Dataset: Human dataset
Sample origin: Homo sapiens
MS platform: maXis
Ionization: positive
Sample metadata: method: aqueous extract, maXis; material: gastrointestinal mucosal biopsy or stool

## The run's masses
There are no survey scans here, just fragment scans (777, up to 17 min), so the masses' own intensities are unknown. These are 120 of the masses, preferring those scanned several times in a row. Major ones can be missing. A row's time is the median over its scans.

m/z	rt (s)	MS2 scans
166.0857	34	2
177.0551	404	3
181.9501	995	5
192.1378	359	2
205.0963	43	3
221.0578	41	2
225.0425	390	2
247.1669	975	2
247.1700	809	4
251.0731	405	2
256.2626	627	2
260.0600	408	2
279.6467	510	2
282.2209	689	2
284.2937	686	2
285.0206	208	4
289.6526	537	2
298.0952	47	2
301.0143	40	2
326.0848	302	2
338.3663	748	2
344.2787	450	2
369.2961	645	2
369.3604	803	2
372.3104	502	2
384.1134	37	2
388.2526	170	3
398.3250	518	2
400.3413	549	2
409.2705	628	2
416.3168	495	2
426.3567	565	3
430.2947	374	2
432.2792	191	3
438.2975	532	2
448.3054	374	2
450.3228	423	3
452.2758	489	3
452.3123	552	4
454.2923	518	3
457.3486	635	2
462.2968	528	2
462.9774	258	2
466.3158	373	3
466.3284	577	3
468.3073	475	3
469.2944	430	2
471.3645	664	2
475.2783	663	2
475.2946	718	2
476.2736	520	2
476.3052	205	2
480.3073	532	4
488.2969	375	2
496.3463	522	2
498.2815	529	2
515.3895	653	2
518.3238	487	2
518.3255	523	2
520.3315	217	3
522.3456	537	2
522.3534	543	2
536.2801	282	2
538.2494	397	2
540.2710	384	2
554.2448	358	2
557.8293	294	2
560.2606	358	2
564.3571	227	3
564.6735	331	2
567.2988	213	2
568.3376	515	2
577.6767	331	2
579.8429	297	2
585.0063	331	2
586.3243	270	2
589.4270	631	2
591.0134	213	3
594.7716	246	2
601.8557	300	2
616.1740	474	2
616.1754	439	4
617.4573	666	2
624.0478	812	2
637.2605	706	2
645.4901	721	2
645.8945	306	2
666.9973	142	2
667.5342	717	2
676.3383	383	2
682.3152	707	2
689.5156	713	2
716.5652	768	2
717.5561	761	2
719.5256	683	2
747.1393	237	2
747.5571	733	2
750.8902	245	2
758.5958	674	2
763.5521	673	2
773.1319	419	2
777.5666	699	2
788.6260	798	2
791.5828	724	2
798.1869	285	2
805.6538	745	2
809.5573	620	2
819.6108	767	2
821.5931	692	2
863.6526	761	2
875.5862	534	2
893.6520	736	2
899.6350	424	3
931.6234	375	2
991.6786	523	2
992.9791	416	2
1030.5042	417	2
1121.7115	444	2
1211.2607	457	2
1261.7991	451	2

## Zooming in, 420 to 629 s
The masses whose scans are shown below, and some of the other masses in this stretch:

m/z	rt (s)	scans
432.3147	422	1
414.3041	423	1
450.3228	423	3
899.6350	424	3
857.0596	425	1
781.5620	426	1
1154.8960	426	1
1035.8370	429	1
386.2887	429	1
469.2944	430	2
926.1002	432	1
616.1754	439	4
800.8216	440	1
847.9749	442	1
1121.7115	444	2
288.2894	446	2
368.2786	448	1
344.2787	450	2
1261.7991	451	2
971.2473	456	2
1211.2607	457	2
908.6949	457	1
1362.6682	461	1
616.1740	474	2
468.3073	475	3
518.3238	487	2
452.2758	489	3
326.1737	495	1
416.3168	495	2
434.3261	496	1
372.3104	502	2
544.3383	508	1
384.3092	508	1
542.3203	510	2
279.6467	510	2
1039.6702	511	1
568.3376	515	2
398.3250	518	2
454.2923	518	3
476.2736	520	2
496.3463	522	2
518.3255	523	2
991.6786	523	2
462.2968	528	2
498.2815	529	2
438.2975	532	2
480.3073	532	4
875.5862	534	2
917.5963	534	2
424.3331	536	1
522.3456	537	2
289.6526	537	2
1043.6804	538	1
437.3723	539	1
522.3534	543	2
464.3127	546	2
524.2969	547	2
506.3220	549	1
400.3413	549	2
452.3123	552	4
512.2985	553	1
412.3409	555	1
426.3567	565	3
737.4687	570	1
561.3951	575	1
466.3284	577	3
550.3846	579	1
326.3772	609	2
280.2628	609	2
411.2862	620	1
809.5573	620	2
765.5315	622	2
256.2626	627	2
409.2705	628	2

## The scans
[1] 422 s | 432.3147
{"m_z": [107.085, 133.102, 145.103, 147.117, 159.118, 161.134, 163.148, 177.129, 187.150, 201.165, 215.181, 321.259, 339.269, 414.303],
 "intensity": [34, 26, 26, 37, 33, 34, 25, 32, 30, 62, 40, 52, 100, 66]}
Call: Precursor loses H2O to 414.303. Fragments with one fitting formula: 163.148 C12H19+, 147.117 C11H15+, 107.085 C8H11+.

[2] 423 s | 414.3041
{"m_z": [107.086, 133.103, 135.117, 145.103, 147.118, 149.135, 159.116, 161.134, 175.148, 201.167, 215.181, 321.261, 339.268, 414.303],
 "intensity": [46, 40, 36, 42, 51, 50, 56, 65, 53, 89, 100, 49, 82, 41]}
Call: Fragments with one fitting formula: 135.117 C10H15+, 107.086 C8H11+.

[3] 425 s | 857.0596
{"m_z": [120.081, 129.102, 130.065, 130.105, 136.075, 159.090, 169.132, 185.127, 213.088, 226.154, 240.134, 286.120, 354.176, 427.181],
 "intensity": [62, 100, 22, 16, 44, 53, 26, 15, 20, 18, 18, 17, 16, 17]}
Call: Fragments with one fitting formula: 130.065 C9H8N+, 120.081 C8H10N+. Possible markers: 130.065 (indole methylene), 120.081 (phenylalanine immonium).

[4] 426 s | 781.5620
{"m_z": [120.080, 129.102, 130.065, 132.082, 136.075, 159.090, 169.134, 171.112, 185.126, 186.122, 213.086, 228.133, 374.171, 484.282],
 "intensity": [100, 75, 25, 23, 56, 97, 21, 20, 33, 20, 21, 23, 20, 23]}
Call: Fragments with one fitting formula: 169.134 C9H17N2O+, 130.065 C9H8N+, 120.080 C8H10N+. Possible markers: 130.065 (indole methylene), 120.080 (phenylalanine immonium).

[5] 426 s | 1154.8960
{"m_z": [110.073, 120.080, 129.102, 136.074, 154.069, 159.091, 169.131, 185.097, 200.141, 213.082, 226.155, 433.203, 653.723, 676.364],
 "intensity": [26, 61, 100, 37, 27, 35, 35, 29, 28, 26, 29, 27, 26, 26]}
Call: Fragments with one fitting formula: 159.091 C10H11N2+. Possible markers: 159.091 (tryptophan immonium).

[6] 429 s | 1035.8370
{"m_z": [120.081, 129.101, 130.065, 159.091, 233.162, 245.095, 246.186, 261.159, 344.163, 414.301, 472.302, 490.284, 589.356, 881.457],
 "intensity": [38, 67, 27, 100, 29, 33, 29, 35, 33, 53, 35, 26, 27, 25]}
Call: Fragments with one fitting formula: 159.091 C10H11N2+, 130.065 C9H8N+, 120.081 C8H10N+. Possible markers: 159.091 (tryptophan immonium), 130.065 (indole methylene), 120.081 (phenylalanine immonium).

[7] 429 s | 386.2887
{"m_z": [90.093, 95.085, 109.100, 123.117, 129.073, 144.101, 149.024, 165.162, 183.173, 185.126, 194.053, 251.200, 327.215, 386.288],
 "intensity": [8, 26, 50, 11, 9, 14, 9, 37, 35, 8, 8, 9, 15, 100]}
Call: Ion formula probably C21H40NO5+.

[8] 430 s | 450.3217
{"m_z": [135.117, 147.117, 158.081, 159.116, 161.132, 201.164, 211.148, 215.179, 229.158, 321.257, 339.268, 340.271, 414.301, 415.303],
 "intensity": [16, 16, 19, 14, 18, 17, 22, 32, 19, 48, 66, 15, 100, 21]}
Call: [M+H]+ of C26H43NO5: Glycoursodeoxycholic acid, CC(CCC(=O)NCC(=O)O)C1CCC2C3C(O)CC4CC(O)CCC4(C)C3CCC12C, or an isomer much like it. Class: Steroids and steroid derivatives.
Fragment ions:
m/z 135.117 C10H15+
m/z 147.117 C11H15+
m/z 158.081 C7H12NO3+
m/z 159.116 C12H15+
m/z 161.132 C12H17+
m/z 201.164 C15H21+
m/z 211.148 C16H19+
m/z 215.179 C16H23+
m/z 229.158 C16H21O+
m/z 321.257 C24H33+
m/z 339.268 C24H35O+
m/z 414.301 C26H40NO3+ (2 H2O lost)
Chance of each structure for C26H43NO5 [M+H]+:
Glycoursodeoxycholic acid, CC(CCC(=O)NCC(=O)O)C1CCC2C3C(O)CC4CC(O)CCC4(C)C3CCC12C, p=0.44
glycodeoxycholic acid, CC(CCC(=O)NCC(=O)O)C1CCC2C3CCC4CC(O)CCC4(C)C3CC(O)C12C, p=0.03
not listed, p=0.53

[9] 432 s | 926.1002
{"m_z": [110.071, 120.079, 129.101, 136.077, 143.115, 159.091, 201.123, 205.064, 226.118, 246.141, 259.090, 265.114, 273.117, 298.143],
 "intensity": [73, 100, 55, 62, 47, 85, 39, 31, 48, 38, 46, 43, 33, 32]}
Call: Fragments with one fitting formula: 159.091 C10H11N2+, 110.071 C5H8N3+. Possible markers: 159.091 (tryptophan immonium), 110.071 (histidine immonium).

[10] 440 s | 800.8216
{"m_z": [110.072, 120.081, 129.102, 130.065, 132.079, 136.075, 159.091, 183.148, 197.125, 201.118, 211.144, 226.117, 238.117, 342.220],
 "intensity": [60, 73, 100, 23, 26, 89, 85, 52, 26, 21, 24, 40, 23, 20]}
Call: Fragments with one fitting formula: 159.091 C10H11N2+, 130.065 C9H8N+, 129.102 C6H13N2O+, 120.081 C8H10N+. Possible markers: 159.091 (tryptophan immonium), 130.065 (indole methylene), 120.081 (phenylalanine immonium).

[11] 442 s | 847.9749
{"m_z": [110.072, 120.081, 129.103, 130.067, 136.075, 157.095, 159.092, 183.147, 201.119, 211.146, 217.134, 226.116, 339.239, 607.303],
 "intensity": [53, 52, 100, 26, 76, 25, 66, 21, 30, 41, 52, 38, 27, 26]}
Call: Fragments with one fitting formula: 159.092 C10H11N2+, 129.103 C6H13N2O+, 120.081 C8H10N+. Possible markers: 159.092 (tryptophan immonium), 120.081 (phenylalanine immonium).

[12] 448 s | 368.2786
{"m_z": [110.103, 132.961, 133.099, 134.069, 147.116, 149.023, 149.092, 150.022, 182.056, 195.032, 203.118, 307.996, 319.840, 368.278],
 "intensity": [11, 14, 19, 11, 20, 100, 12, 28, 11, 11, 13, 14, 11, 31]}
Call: Ion formula probably C21H38NO4+.

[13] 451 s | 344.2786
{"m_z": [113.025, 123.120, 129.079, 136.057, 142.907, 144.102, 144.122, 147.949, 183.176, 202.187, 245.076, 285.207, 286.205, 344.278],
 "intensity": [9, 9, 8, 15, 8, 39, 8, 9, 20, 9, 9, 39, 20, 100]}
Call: Ion formula C19H38NO4+; adduct and structure open.

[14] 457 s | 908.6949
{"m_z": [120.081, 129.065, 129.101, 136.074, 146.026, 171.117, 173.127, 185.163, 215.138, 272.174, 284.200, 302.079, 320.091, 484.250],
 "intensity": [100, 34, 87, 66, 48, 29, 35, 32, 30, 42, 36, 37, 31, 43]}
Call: Fragments with one fitting formula: 171.117 C13H15+, 120.081 C8H10N+. Possible markers: 120.081 (phenylalanine immonium).

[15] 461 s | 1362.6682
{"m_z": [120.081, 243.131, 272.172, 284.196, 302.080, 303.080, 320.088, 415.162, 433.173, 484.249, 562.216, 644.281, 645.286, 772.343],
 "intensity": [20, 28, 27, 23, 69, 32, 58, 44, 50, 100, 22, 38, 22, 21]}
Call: Fragments with one fitting formula: 120.081 C8H10N+. Possible markers: 120.081 (phenylalanine immonium).

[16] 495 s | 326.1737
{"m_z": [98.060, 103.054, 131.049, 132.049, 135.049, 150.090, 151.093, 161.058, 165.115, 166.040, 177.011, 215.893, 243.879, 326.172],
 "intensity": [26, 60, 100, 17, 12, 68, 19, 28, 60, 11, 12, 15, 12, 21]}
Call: C20H24NO3+; most likely C20H23NO3 as [M+H]+. No structure assigned.
Fragment ions:
m/z 98.060 C5H8NO+
m/z 103.054 C8H7+
m/z 131.049 C9H7O+ (C11H17NO2 lost)
m/z 150.090 C9H12NO+ (C11H12O2 lost)
m/z 165.115 C10H15NO+•
m/z 326.172 precursor
Chance of each structure for C20H23NO3 [M+H]+:
CCOC(CNC(=O)C=Cc1ccccc1)c1ccc(OC)cc1, p=0.16
O=C(C=CC=CCCC=Cc1ccc2c(c1)OCO2)N1CCCC1, p=0.04
not listed, p=0.80

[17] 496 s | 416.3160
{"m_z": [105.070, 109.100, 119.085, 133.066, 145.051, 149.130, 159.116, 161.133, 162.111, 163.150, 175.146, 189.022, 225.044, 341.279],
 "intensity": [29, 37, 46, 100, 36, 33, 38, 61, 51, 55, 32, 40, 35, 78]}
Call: Ion formula probably C26H42NO3+.

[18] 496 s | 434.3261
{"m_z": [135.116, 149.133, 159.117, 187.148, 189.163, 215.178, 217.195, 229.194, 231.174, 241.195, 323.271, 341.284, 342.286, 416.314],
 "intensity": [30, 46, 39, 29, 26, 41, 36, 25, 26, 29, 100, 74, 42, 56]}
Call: Likely Glycolithocholic acid, CC(CCC(=O)NCC(=O)O)C1CCC2C3CCC4CC(O)CCC4(C)C3CCC12C (C26H43NO4, [M+H]+). Class: Steroids and steroid derivatives.
Fragment ions:
m/z 135.116 C10H15+
m/z 149.133 C11H17+
m/z 159.117 C12H15+
m/z 187.148 C14H19+
m/z 189.163 C14H21+
m/z 215.178 C16H23+
m/z 217.195 C16H25+
m/z 229.194 C17H25+
m/z 231.174 C16H23O+
m/z 241.195 C18H25+ (C8H19NO4 lost)
m/z 323.271 C24H35+
m/z 341.284 C24H37O+ (C2H7NO3 lost)
m/z 416.314 C26H42NO3+ (H2O lost)
Chance of each structure for C26H43NO4 [M+H]+:
Glycolithocholic acid, CC(CCC(=O)NCC(=O)O)C1CCC2C3CCC4CC(O)CCC4(C)C3CCC12C, p=0.81
not listed, p=0.19

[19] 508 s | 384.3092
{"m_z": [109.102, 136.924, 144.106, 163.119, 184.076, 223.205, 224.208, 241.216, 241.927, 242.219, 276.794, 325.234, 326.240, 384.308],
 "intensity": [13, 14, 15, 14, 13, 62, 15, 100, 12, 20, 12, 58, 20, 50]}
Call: Ion formula C22H42NO4+; adduct and structure open.

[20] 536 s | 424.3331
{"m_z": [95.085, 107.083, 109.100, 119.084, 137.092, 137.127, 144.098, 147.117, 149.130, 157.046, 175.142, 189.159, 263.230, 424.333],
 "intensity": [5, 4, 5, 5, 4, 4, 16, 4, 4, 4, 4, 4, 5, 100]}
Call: Fragments with one fitting formula: 147.117 C11H15+, 95.085 C7H11+.

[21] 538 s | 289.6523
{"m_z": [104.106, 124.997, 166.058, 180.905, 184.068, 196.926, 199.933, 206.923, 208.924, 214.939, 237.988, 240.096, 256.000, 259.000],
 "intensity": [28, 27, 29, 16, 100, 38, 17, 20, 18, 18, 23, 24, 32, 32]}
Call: No confident match or formula.

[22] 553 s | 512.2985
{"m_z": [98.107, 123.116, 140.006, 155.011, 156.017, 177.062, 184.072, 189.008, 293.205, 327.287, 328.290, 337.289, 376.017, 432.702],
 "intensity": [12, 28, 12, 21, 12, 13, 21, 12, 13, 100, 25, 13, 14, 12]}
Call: Ion formula probably C23H47NO9P+.

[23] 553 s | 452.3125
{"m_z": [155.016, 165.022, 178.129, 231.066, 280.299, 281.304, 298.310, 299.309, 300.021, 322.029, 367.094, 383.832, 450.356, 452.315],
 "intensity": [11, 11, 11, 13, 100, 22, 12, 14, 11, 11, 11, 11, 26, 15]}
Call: Ion formula C22H47NO6P+; adduct and structure open. This scan alone may not settle the call.

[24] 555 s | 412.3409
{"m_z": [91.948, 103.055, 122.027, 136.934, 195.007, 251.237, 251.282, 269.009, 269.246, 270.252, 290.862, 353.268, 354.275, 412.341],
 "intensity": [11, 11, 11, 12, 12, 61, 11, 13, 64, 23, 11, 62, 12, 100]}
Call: Ion formula C24H46NO4+; adduct and structure open.

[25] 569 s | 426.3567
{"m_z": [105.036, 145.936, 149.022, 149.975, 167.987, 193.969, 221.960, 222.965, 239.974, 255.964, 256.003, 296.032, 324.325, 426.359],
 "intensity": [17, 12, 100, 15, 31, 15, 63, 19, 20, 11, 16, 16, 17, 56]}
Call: Ion formula probably C25H48NO4+. Much of the strong signal is not assigned to this ion.

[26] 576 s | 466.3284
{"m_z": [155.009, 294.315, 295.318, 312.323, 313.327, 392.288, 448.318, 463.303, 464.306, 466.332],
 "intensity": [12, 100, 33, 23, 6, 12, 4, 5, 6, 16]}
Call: Probably LPE O-18:1, C23H48NO6P, as [M+H]+. This scan alone may not settle the call.
Fragment ions:
m/z 155.009 C3H8O5P+
m/z 294.315 C20H40N+ (C3H9O6P lost)
m/z 466.332 precursor

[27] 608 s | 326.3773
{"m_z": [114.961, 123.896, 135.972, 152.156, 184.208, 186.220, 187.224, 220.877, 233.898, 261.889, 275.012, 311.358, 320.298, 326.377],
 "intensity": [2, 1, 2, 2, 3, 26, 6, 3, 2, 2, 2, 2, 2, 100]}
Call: Tentatively Didecyl-dimethylammonium, CCCCCCCCCC[N+](C)(C)CCCCCCCCCC or a related isomer (C22H48N, [M]+). Class: Organonitrogen compounds.
Fragment ions:
m/z 186.220 C12H28N+ (C10H20 lost)
m/z 326.377 precursor

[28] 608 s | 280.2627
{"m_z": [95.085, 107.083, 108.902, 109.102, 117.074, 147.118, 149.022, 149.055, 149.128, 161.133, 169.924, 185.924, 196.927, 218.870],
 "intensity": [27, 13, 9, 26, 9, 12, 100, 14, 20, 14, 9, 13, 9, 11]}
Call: Ion formula probably C18H34NO+. Much of the strong signal is not assigned to this ion.

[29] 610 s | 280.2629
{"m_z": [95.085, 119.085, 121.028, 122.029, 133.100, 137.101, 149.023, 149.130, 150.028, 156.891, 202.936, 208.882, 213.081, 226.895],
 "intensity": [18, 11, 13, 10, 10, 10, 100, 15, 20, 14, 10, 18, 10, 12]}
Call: Ion formula probably C18H34NO+. Much of the strong signal is not assigned to this ion.

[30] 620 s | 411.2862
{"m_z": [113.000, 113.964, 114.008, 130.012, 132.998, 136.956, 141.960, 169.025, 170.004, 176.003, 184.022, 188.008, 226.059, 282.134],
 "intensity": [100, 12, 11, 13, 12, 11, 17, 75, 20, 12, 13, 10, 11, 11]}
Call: Ion formula probably C20H44O6P+.

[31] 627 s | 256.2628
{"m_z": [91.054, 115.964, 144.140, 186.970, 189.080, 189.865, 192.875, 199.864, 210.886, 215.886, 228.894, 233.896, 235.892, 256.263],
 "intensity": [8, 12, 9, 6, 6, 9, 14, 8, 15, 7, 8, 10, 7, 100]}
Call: Ion formula probably C16H34NO+.

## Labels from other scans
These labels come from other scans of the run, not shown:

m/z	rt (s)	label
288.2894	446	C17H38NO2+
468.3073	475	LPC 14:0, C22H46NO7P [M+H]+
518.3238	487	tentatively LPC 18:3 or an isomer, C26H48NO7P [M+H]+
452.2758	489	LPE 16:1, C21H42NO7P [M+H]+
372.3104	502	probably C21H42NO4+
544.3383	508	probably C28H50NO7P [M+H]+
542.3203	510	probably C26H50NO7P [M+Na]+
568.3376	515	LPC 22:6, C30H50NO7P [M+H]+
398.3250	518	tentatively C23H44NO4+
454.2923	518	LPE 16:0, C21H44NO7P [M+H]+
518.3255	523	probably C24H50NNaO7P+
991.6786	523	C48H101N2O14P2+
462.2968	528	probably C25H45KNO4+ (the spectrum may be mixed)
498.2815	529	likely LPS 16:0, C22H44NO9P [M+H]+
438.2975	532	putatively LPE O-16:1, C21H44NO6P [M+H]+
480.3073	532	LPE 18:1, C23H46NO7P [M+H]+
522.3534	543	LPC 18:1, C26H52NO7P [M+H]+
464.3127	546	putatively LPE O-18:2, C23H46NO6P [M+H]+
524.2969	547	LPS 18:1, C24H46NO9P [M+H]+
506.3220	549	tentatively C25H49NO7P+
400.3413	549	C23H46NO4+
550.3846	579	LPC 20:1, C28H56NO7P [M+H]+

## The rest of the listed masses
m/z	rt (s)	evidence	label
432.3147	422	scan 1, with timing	probably [M+H-H2O]+ of the molecule that gives 450.3228 (Glycoursodeoxycholic acid or an isomer)
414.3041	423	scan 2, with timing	probably [M+H-2H2O]+ of the molecule that gives 450.3228 (Glycoursodeoxycholic acid or an isomer)
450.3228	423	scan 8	Glycoursodeoxycholic acid or an isomer, C26H43NO5 [M+H]+
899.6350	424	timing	probably [2M+H]+ of the molecule that gives 450.3228 (Glycoursodeoxycholic acid or an isomer)
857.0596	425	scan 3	no label
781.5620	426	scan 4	no label
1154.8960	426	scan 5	no label
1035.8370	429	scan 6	no label
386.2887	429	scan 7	tentatively C21H40NO5+
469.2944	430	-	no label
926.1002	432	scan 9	no label
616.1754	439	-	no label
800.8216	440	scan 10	no label
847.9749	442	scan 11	no label
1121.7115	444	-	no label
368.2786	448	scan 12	tentatively C21H38NO4+
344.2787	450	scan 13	probably C19H38NO4+
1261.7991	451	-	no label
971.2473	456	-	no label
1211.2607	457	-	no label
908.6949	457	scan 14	no label
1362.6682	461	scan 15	no label
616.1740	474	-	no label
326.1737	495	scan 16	probably C20H23NO3 [M+H]+
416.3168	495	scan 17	tentatively C26H42NO3+
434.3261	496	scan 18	likely Glycolithocholic acid, C26H43NO4 [M+H]+
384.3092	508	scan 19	probably C22H42NO4+
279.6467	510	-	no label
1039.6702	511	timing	probably [2M+H]+ of the molecule that gives 542.3203 (C26H50NO7P)
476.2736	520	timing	probably [M+Na]+ of the molecule that gives 454.2923 (LPE 16:0)
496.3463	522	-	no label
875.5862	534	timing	probably [2M+H]+ of the molecule that gives 438.2975 (putatively LPE O-16:1)
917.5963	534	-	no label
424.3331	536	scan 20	no label
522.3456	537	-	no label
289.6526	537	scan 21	no label
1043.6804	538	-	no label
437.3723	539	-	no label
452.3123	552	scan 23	probably C22H47NO6P+
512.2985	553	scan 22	tentatively C23H47NO9P+
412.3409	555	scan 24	probably C24H46NO4+
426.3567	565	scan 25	tentatively C25H48NO4+ (the spectrum may be mixed)
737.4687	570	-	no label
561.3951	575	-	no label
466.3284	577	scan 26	likely LPE O-18:1, C23H48NO6P [M+H]+
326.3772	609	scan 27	tentatively Didecyl-dimethylammonium or an isomer, C22H48N [M]+, usually a lab contaminant
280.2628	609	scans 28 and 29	tentatively C18H34NO+ (the spectrum may be mixed)
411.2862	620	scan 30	tentatively C20H44O6P+
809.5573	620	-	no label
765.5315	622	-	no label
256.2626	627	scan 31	tentatively C16H34NO+
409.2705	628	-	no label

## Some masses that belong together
- At 423 s, 4 masses probably come from one molecule, Glycoursodeoxycholic acid or an isomer (C26H43NO5): 450.3228 [M+H]+, 432.3147 [M+H-H2O]+, 414.3041 [M+H-2H2O]+ and 899.6350 [2M+H]+.
- At 510 s, 2 masses probably come from one molecule, C26H50NO7P: 542.3203 [M+Na]+ and 1039.6702 [2M+H]+.
- At 518 s, 2 masses probably come from one molecule, LPE 16:0 (C21H44NO7P): 454.2923 [M+H]+ and 476.2736 [M+Na]+.
- At 532 s, 2 masses probably come from one molecule, putatively LPE O-16:1 (C21H44NO6P): 438.2975 [M+H]+ and 875.5862 [2M+H]+.